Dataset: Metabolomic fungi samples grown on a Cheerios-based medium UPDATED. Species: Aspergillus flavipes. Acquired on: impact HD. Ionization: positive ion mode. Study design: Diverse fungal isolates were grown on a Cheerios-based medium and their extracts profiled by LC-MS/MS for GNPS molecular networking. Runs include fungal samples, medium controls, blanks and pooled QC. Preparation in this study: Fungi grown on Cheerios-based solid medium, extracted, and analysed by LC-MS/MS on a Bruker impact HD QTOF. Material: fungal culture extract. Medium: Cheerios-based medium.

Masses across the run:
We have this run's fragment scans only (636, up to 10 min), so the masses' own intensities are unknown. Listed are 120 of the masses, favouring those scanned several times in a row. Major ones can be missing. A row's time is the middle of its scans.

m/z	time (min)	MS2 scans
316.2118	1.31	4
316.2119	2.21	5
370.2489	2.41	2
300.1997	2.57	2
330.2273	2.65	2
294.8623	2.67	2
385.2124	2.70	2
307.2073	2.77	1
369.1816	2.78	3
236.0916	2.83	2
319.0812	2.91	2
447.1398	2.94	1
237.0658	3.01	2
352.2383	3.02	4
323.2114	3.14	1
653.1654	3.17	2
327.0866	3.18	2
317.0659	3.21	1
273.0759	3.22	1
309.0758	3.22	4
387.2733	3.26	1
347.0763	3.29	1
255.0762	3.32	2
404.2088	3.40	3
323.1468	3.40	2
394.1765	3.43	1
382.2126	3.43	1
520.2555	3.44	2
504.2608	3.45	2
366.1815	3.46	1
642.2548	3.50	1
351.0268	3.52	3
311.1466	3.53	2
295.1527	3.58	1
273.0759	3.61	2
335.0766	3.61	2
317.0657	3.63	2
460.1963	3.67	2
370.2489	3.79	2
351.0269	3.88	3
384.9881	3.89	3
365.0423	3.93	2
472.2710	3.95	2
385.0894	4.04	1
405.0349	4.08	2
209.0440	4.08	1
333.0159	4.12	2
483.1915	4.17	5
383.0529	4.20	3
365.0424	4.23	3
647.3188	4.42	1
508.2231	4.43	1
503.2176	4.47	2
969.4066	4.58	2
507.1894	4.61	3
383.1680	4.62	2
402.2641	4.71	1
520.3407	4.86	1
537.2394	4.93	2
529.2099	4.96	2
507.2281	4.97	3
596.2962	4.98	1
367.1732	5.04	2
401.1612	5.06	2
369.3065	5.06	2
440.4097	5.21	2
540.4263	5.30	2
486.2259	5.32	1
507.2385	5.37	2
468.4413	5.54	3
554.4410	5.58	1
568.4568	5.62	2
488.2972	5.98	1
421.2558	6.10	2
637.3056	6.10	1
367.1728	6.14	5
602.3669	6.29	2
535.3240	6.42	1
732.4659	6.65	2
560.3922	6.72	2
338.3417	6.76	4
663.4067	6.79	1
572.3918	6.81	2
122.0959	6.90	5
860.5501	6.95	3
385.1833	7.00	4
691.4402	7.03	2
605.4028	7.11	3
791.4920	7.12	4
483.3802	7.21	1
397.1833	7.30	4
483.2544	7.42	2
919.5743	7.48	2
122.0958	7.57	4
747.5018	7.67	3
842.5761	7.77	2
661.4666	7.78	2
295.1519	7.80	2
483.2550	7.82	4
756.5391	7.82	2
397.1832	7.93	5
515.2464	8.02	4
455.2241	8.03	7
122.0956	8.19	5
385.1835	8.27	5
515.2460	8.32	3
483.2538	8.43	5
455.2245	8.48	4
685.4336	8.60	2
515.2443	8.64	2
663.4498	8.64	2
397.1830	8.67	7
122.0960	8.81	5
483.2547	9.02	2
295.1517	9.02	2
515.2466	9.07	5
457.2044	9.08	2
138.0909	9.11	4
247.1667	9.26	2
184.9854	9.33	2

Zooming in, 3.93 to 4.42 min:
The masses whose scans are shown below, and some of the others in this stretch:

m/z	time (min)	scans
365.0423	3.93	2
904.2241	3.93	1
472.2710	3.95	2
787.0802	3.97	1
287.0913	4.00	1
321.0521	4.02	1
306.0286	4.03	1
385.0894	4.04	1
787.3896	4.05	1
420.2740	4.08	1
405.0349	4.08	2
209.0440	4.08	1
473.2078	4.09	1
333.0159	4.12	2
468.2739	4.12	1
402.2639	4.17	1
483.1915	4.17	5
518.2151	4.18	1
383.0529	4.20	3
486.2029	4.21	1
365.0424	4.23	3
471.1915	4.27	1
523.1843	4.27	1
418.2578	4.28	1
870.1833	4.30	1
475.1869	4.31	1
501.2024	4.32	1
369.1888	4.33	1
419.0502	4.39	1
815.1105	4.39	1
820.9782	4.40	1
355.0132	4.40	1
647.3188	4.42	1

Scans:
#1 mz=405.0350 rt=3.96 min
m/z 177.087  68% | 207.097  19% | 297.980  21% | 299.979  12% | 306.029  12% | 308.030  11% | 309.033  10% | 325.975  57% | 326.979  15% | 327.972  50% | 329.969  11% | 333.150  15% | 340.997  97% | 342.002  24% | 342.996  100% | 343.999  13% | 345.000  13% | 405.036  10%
Ion formula C17H15ClNaO8+; adduct and structure open. This ion alone may not settle the call. Much of the strong signal is not assigned to this ion.

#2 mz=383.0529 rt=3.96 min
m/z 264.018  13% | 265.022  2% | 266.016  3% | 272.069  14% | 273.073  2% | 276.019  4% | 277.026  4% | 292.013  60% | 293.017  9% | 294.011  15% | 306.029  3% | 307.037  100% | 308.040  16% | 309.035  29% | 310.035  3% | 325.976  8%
Likely formula C17H15ClO8 ([M+H]+, ion C17H16ClO8+). Confidence 0.83. Likely class: Benzene and substituted derivatives.
Peak formulas, by exact mass: 264.018 C13H9ClO4+• | 277.026 C14H10ClO4+ (loss of C3H6O4) | 292.013 C14H9ClO5+• | 307.037 C15H12ClO5+ (loss of C2H4O3)

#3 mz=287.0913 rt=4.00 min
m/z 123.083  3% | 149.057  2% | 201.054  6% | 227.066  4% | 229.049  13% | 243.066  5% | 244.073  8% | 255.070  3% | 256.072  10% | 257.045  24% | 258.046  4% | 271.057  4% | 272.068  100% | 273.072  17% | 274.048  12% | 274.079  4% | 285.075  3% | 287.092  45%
Likely formula C16H14O5 ([M+H]+, ion C16H15O5+). This scan alone may not settle the call. Confidence 0.74.
Possible structures for C16H14O5 [M+H]+ (probability): Heminigerone, COc1cc(OC)c2c(O)c3c(=O)cc(C)oc3cc2c1 0.06 | Flavasperone, COc1cc(OC)c2c(c1)cc(O)c1c(=O)cc(C)oc12 0.04 | something else 0.90
Peak formulas, by exact mass: 201.054 C12H9O3+ (loss of C4H6O2) | 229.049 C13H9O4+ (loss of C3H6O) | 256.072 C15H12O4+• | 272.068 C15H12O5+• | 287.092 C16H15O5+ precursor

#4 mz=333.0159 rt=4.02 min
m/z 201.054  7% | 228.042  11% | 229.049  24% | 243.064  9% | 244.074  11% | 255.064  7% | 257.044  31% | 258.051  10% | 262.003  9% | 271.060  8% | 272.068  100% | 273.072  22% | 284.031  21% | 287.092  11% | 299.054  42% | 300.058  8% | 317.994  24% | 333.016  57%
Tentative composition C16H10ClO6+. This ion alone may not settle the call. Much of the strong signal is not assigned to this ion.

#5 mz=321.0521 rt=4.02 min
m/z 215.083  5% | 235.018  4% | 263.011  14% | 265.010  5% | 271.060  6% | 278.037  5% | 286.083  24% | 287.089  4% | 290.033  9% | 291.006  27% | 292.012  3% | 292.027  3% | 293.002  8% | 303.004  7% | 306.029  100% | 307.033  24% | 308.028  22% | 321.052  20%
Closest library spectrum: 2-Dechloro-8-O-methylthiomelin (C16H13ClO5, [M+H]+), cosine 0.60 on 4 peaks; too weak to name it.

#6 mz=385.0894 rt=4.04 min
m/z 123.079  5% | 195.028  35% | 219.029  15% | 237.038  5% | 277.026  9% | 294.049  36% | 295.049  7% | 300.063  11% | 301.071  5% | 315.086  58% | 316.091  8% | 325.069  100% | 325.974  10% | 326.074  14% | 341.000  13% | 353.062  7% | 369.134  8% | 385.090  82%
Tentatively methyl asterrate, COC(=O)c1cc(O)cc(OC)c1Oc1cc(C)cc(O)c1C(=O)OC (C18H18O8, [M+Na]+). Confidence 0.63.
Possible structures for C18H18O8 [M+Na]+ (probability): methyl asterrate, COC(=O)c1cc(O)cc(OC)c1Oc1cc(C)cc(O)c1C(=O)OC 0.63 | something else 0.37
Peak formulas, by exact mass: 123.079 C8H11O+ | 195.028 C9H7O5+ (loss of C9H11NaO3) | 219.029 C11H7O5+ (loss of C7H11NaO3) | 237.038 C11H9O6+ (loss of C7H9NaO2) | 294.049 C15H11NaO5+• | 301.071 C16H13O6+ (loss of C2H5NaO2) | 315.086 C17H15O6+ (loss of CH3NaO2) | 325.069 C18H13O6+ | 353.062 C17H14NaO7+ (loss of CH4O) | 385.090 C18H18NaO8+ precursor

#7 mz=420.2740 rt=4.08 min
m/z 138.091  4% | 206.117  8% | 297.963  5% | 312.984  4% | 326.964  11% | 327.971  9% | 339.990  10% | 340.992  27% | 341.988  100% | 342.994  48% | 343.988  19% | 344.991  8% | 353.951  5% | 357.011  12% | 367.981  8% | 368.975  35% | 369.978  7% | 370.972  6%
Tentative composition C24H38NO5+. This scan alone may not settle the call. Much of the strong signal is not assigned to this ion.

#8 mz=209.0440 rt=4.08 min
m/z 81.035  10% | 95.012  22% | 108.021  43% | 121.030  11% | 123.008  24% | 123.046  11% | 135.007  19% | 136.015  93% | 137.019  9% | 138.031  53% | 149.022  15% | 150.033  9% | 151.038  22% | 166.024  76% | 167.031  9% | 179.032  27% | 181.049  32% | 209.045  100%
Ion formula C10H9O5+; adduct and structure open. Confidence 1.00.
Possible structures (probability): 5,6-dimethoxy-1-benzofuran-4,7-dione, COC1=C(OC)C(=O)c2occc2C1=O as [M+H]+ 0.10 | COC(=O)c1cc(O)cc(OC)c1C(=O)O as [M+H-H2O]+ (in silico) 0.09 | 4,6-dimethoxy-1-benzofuran-2,3-dione, COc1cc(OC)c2c(c1)OC(=O)C2=O as [M+H]+ 0.06 | something else 0.75
Peak formulas, by exact mass: 95.012 C5H3O2+ (loss of C5H6O3) | 108.021 C6H4O2+• | 136.015 C7H4O3+• | 138.031 C7H6O3+• | 151.038 C8H7O3+ (loss of C2H2O2) | 181.049 C9H9O4+ (loss of CO) | 209.045 C10H9O5+ precursor

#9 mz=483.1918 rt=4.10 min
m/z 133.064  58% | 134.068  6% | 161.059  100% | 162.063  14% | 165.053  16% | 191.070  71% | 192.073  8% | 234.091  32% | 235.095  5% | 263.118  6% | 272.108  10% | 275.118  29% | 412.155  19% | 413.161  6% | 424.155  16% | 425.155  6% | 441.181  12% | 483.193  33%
Likely formula C29H26N2O5 ([M+H]+, ion C29H27N2O5+). Confidence 0.95.
Peak formulas, by exact mass: 133.064 C9H9O+ | 161.059 C10H9O2+ | 191.070 C11H11O3+ | 234.091 C16H12NO+ | 263.118 C17H15N2O+ | 275.118 C18H15N2O+ | 412.155 C29H20N2O+• | 441.181 C27H25N2O4+ (loss of C2H2O) | 483.193 C29H27N2O5+ precursor

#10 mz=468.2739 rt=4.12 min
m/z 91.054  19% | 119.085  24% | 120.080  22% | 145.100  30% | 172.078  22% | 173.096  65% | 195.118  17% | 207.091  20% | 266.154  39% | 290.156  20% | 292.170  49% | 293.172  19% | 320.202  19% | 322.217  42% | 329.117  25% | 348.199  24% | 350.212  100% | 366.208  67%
Small ions: 119.085 C9H11+, 91.054 C7H7+.

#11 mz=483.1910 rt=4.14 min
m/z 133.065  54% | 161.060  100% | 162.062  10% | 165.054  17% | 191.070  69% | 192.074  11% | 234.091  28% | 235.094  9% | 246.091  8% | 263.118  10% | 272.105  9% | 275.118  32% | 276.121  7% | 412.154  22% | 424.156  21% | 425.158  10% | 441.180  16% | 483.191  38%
Likely formula C29H26N2O5 ([M+H]+, ion C29H27N2O5+). Confidence 0.95.
Peak formulas, by exact mass: 133.065 C9H9O+ | 161.060 C10H9O2+ | 165.054 C9H9O3+ | 191.070 C11H11O3+ | 234.091 C16H12NO+ | 246.091 C17H12NO+ | 263.118 C17H15N2O+ | 275.118 C18H15N2O+ | 412.154 C26H22NO4+ (loss of C3H5NO) | 441.180 C27H25N2O4+ (loss of C2H2O) | 483.191 C29H27N2O5+ precursor

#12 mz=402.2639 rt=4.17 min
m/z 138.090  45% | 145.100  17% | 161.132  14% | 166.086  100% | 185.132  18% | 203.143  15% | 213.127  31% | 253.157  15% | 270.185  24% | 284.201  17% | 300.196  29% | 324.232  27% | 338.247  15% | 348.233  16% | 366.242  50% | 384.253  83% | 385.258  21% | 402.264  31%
Likely formula C24H35NO4 ([M+H]+, ion C24H36NO4+). Confidence 0.87. Likely class: Isoindoles and derivatives.
Peak formulas, by exact mass: 138.090 C8H12NO+ | 145.100 C11H13+ | 161.132 C12H17+ | 166.086 C9H12NO2+ | 185.132 C14H17+ | 203.143 C14H19O+ (loss of C10H17NO3) | 213.127 C15H17O+ (loss of C9H19NO3) | 270.185 C18H24NO+ (loss of C6H12O3) | 284.201 C19H26NO+ (loss of C5H10O3) | 300.196 C19H26NO2+ (loss of C5H10O2) | 324.232 C22H30NO+ (loss of C2H6O3) | 338.247 C23H32NO+ (loss of CH2O2 + H2O) | 366.242 C24H32NO2+ (loss of 2 H2O) | 384.253 C24H34NO3+ (loss of H2O) | 402.264 C24H36NO4+ precursor

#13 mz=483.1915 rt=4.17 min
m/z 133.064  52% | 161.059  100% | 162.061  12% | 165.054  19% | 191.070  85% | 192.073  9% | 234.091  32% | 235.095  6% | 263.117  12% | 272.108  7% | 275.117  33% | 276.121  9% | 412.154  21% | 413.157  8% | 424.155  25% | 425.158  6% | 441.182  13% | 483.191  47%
Likely formula C29H26N2O5 ([M+H]+, ion C29H27N2O5+). Confidence 0.95.
Peak formulas, by exact mass: 133.064 C9H9O+ | 161.059 C10H9O2+ | 165.054 C9H9O3+ | 191.070 C11H11O3+ | 234.091 C16H12NO+ | 263.117 C17H15N2O+ | 275.117 C18H15N2O+ | 412.154 C26H22NO4+ (loss of C3H5NO) | 424.155 C27H22NO4+ (loss of C2H5NO) | 483.191 C29H27N2O5+ precursor

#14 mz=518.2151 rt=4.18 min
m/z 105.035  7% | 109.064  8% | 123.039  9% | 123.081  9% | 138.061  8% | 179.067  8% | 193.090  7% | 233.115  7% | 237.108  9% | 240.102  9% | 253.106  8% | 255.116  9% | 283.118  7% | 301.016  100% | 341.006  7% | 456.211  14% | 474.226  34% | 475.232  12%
Tentative composition C28H33NNaO7+. This scan alone may not settle the call. Much of the strong signal is not assigned to this ion.

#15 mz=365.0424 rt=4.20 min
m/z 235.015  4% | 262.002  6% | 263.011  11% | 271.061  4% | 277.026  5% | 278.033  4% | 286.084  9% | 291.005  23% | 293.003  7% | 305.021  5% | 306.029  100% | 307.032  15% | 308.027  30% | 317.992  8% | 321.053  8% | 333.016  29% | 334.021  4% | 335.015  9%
Likely formula C17H13ClO7 ([M+H]+, ion C17H14ClO7+). Confidence 0.87.
Possible structures for C17H13ClO7 [M+H]+ (probability): COC(=O)C1=CC(=O)C=C(OC)C12Oc1c(Cl)c(C)cc(O)c1C2=O 0.10 | COC(=O)C1=CC(=O)C=C(OC)C12Oc1cc(C)c(Cl)c(O)c1C2=O 0.06 | something else 0.84
Peak formulas, by exact mass: 235.015 C12H8ClO3+ (loss of C5H6O4) | 263.011 C13H8ClO4+ (loss of C4H6O3) | 277.026 C14H10ClO4+ (loss of C3H4O3) | 291.005 C14H8ClO5+ (loss of C3H6O2) | 305.021 C15H10ClO5+ (loss of C2H4O2) | 306.029 C15H11ClO5+• | 333.016 C16H10ClO6+ (loss of CH4O)

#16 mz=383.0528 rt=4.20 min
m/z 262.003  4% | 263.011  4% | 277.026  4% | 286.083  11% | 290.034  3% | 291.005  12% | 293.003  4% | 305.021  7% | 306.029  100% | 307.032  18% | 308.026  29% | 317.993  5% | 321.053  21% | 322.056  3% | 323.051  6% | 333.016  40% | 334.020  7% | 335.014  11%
Tentatively Isodihydromaldoxin, COC(=O)c1cc(O)cc(OC)c1Oc1cc(C)c(Cl)c(O)c1C(=O)O or a related isomer (C17H15ClO8, [M+H]+). Confidence 0.55. Likely class: Benzene and substituted derivatives.
Peak formulas, by exact mass: 263.011 C13H8ClO4+ (loss of C4H8O4) | 277.026 C14H10ClO4+ (loss of C3H6O4) | 286.083 C16H14O5+• | 291.005 C14H8ClO5+ (loss of C3H8O3) | 305.021 C15H10ClO5+ (loss of C2H6O3) | 306.029 C15H11ClO5+•

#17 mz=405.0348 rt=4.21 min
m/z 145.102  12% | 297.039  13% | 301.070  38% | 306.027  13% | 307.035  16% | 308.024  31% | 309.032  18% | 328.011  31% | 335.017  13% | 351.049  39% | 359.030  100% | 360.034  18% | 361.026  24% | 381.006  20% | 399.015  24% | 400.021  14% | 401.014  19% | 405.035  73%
Tentative composition C17H15ClNaO8+. This ion alone may not settle the call.

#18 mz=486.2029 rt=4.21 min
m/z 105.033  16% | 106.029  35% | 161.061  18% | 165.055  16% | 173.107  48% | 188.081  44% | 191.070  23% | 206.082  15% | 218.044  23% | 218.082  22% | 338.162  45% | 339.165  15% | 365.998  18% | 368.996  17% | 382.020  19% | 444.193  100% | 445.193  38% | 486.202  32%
Small ions: 173.107 C11H13N2+, 105.033 C7H5O+.

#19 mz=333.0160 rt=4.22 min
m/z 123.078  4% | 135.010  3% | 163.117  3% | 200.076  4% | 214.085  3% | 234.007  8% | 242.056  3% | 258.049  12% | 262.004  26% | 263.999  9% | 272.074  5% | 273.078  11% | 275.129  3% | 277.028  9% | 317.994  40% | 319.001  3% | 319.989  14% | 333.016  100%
Tentative composition C16H10ClO6+.

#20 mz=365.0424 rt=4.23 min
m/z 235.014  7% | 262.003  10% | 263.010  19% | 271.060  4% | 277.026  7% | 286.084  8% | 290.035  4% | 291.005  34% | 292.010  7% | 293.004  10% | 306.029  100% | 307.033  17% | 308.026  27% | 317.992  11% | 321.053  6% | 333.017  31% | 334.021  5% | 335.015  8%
Likely formula C17H13ClO7 ([M+H]+, ion C17H14ClO7+). Confidence 0.87.
Possible structures for C17H13ClO7 [M+H]+ (probability): COC(=O)C1=CC(=O)C=C(OC)C12Oc1c(Cl)c(C)cc(O)c1C2=O 0.10 | COC(=O)C1=CC(=O)C=C(OC)C12Oc1cc(C)c(Cl)c(O)c1C2=O 0.06 | something else 0.84
Peak formulas, by exact mass: 235.014 C12H8ClO3+ (loss of C5H6O4) | 262.003 C13H7ClO4+• | 263.010 C13H8ClO4+ (loss of C4H6O3) | 271.060 C15H11O5+ (loss of C2H3ClO2) | 277.026 C14H10ClO4+ (loss of C3H4O3) | 291.005 C14H8ClO5+ (loss of C3H6O2) | 306.029 C15H11ClO5+• | 317.992 C15H7ClO6+•

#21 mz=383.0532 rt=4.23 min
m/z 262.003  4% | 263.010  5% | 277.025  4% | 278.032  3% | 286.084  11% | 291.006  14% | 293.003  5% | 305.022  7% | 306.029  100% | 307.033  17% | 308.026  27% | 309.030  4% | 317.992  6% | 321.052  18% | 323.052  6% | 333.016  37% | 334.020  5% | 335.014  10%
Tentatively Isodihydromaldoxin, COC(=O)c1cc(O)cc(OC)c1Oc1cc(C)c(Cl)c(O)c1C(=O)O or a related isomer (C17H15ClO8, [M+H]+). Confidence 0.55. Likely class: Benzene and substituted derivatives.
Peak formulas, by exact mass: 263.010 C13H8ClO4+ (loss of C4H8O4) | 286.084 C16H14O5+• | 306.029 C15H11ClO5+• | 321.052 C16H14ClO5+ (loss of CH2O3) | 333.016 C16H10ClO6+

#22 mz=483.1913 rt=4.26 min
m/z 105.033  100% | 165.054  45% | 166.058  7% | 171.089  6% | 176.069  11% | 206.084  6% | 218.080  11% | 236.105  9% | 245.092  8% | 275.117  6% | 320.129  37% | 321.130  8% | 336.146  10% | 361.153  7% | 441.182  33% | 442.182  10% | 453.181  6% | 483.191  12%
Likely formula C29H26N2O5 ([M+H]+, ion C29H27N2O5+). This scan alone may not settle the call. Confidence 0.87.
Peak formulas, by exact mass: 105.033 C7H5O+ | 165.054 C9H9O3+ | 176.069 C10H10NO2+ | 218.080 C12H12NO3+ | 245.092 C13H13N2O3+ | 275.117 C18H15N2O+ | 336.146 C20H20N2O3+• | 361.153 C22H21N2O3+ (loss of C7H6O2) | 453.181 C28H25N2O4+ (loss of CH2O) | 483.191 C29H27N2O5+ precursor

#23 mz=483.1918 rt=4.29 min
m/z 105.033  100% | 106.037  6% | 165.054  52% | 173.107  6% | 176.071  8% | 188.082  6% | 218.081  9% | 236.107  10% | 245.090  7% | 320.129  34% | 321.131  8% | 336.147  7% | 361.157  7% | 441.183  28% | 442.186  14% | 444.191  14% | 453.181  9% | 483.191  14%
Likely formula C29H26N2O5 ([M+H]+, ion C29H27N2O5+). This scan alone may not settle the call. Confidence 0.88.
Peak formulas, by exact mass: 105.033 C7H5O+ | 165.054 C9H9O3+ | 173.107 C11H13N2+ | 176.071 C10H10NO2+ | 218.081 C12H12NO3+ | 236.107 C16H14NO+ | 483.191 C29H27N2O5+ precursor

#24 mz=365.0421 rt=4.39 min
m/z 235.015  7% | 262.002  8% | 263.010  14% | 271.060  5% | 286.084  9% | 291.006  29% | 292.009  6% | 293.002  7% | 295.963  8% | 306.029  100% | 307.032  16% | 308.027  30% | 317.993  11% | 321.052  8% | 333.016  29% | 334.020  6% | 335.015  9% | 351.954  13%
Likely formula C17H13ClO7 ([M+H]+, ion C17H14ClO7+). Confidence 0.87.
Possible structures for C17H13ClO7 [M+H]+ (probability): COC(=O)C1=CC(=O)C=C(OC)C12Oc1c(Cl)c(C)cc(O)c1C2=O 0.10 | COC(=O)C1=CC(=O)C=C(OC)C12Oc1cc(C)c(Cl)c(O)c1C2=O 0.06 | something else 0.84
Peak formulas, by exact mass: 235.015 C12H8ClO3+ (loss of C5H6O4) | 263.010 C13H8ClO4+ (loss of C4H6O3) | 271.060 C15H11O5+ (loss of C2H3ClO2) | 291.006 C14H8ClO5+ (loss of C3H6O2) | 306.029 C15H11ClO5+• | 321.052 C16H14ClO5+ (loss of CO2) | 333.016 C16H10ClO6+ (loss of CH4O)

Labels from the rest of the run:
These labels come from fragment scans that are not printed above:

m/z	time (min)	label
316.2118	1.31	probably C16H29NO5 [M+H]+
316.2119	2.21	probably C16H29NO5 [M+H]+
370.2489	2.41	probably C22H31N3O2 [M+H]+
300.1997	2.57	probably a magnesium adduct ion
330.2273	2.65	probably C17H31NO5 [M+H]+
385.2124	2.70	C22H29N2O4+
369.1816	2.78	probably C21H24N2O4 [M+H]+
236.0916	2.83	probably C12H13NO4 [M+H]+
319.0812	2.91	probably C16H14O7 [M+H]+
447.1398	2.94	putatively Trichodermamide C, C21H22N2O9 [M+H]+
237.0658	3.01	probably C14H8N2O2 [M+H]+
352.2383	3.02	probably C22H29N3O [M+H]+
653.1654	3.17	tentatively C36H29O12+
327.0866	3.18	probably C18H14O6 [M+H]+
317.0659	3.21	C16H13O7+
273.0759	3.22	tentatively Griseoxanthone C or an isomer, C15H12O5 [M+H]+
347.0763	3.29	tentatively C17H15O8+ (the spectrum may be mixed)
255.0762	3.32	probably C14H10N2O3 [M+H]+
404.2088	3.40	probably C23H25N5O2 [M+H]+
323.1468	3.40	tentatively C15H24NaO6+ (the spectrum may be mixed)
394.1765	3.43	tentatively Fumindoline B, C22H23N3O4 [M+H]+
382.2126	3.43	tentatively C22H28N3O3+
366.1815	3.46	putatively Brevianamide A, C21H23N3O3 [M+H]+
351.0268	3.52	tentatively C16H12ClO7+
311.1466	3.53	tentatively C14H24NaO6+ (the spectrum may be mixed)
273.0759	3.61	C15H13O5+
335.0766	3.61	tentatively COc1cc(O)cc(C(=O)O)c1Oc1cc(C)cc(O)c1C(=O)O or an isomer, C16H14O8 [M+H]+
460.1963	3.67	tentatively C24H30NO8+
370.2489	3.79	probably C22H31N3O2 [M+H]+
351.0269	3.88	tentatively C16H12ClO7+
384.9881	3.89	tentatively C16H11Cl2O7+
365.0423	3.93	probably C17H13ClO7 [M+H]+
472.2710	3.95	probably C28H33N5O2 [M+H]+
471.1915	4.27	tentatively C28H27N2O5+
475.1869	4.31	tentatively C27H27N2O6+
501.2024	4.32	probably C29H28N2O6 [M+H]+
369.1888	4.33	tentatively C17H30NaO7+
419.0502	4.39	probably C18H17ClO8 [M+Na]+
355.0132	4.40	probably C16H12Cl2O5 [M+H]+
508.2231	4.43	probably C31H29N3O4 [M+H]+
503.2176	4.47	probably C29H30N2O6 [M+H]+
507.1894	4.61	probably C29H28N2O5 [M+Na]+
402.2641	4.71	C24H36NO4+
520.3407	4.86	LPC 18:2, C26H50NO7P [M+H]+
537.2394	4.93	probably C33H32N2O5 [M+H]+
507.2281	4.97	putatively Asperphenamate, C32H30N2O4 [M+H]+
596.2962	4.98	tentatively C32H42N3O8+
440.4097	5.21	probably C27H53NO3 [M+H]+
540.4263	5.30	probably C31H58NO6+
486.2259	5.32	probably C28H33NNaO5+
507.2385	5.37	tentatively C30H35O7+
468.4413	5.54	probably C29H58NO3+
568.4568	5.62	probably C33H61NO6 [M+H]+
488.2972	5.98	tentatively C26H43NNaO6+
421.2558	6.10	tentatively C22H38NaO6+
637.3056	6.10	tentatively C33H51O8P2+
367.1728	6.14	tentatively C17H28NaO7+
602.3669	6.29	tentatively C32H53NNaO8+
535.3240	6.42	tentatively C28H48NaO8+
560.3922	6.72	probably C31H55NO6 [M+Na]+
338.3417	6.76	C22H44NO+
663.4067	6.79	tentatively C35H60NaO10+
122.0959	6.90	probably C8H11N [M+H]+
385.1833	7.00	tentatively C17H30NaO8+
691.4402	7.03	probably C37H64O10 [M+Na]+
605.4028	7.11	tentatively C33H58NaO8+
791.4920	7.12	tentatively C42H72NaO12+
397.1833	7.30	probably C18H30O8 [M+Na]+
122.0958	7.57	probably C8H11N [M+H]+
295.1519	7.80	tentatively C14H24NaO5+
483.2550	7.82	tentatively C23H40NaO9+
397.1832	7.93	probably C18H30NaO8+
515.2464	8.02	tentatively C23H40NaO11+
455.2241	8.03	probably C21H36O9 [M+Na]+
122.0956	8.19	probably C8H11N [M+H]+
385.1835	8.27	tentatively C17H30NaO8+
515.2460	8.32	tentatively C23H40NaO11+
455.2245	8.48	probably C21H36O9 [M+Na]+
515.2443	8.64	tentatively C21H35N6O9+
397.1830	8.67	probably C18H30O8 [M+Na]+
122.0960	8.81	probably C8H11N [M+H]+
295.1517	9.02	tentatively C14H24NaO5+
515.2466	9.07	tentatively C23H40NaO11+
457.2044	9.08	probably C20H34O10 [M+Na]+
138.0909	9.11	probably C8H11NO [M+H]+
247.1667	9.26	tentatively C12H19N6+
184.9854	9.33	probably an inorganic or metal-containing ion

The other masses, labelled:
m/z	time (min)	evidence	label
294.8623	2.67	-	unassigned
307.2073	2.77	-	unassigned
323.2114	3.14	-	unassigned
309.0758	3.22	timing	probably [M+H-H2O]+ of the molecule that gives 327.0866 (C18H14O6)
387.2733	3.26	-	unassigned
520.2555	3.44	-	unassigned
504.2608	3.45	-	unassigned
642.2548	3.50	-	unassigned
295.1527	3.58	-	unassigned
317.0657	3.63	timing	probably [M+H-H2O]+ of the molecule that gives 335.0766 (tentatively COc1cc(O)cc(C(=O)O)c1Oc1cc(C)cc(O)c1C(=O)O or an isomer)
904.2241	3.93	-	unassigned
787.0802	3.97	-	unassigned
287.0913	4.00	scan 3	probably C16H14O5 [M+H]+
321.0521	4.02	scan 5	unassigned
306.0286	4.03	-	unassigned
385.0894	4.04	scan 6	tentatively methyl asterrate, C18H18O8 [M+Na]+
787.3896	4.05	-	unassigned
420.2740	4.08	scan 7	tentatively C24H38NO5+ (the spectrum may be mixed)
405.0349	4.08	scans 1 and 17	probably C17H15ClNaO8+ (the spectrum may be mixed)
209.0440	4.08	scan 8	C10H9O5+
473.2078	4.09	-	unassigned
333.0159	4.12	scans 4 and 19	tentatively C16H10ClO6+ (the spectrum may be mixed)
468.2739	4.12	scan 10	unassigned
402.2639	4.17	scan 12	probably C24H35NO4 [M+H]+
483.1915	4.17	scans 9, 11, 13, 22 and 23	probably C29H26N2O5 [M+H]+
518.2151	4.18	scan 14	tentatively C28H33NNaO7+ (the spectrum may be mixed)
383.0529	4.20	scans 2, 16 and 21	tentatively Isodihydromaldoxin or an isomer, C17H15ClO8 [M+H]+
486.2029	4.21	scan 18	unassigned
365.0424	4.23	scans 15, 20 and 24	probably C17H13ClO7 [M+H]+
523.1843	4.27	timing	probably [M+Na]+ of the molecule that gives 501.2024 (C29H28N2O6)
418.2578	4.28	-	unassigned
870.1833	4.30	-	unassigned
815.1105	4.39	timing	probably [2M+Na]+ of the molecule that gives 419.0502 (C18H17ClO8)
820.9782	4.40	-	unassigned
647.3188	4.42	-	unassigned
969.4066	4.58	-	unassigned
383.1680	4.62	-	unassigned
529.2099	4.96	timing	probably [M+Na]+ of the molecule that gives 507.2281 (putatively Asperphenamate)
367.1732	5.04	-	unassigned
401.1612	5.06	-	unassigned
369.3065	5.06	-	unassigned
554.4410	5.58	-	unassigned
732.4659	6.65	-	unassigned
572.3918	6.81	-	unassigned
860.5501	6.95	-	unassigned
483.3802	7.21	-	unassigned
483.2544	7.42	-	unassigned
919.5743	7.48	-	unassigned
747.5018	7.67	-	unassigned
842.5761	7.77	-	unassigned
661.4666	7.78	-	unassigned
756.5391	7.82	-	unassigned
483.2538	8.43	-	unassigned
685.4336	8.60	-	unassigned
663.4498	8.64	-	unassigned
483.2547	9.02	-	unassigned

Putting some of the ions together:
- At 3.18 min, 2 masses probably come from one molecule, C18H14O6: 327.0866 [M+H]+ and 309.0758 [M+H-H2O]+.
- At 3.61 min, 2 masses probably come from one molecule, tentatively COc1cc(O)cc(C(=O)O)c1Oc1cc(C)cc(O)c1C(=O)O or an isomer (C16H14O8): 335.0766 [M+H]+ and 317.0657 [M+H-H2O]+.
- At 4.32 min, 2 masses probably come from one molecule, C29H28N2O6: 501.2024 [M+H]+ and 523.1843 [M+Na]+.
- At 4.39 min, 2 masses probably come from one molecule, C18H17ClO8: 419.0502 [M+Na]+ and 815.1105 [2M+Na]+.
- At 4.97 min, 2 masses probably come from one molecule, putatively Asperphenamate (C32H30N2O4): 507.2281 [M+H]+ and 529.2099 [M+Na]+.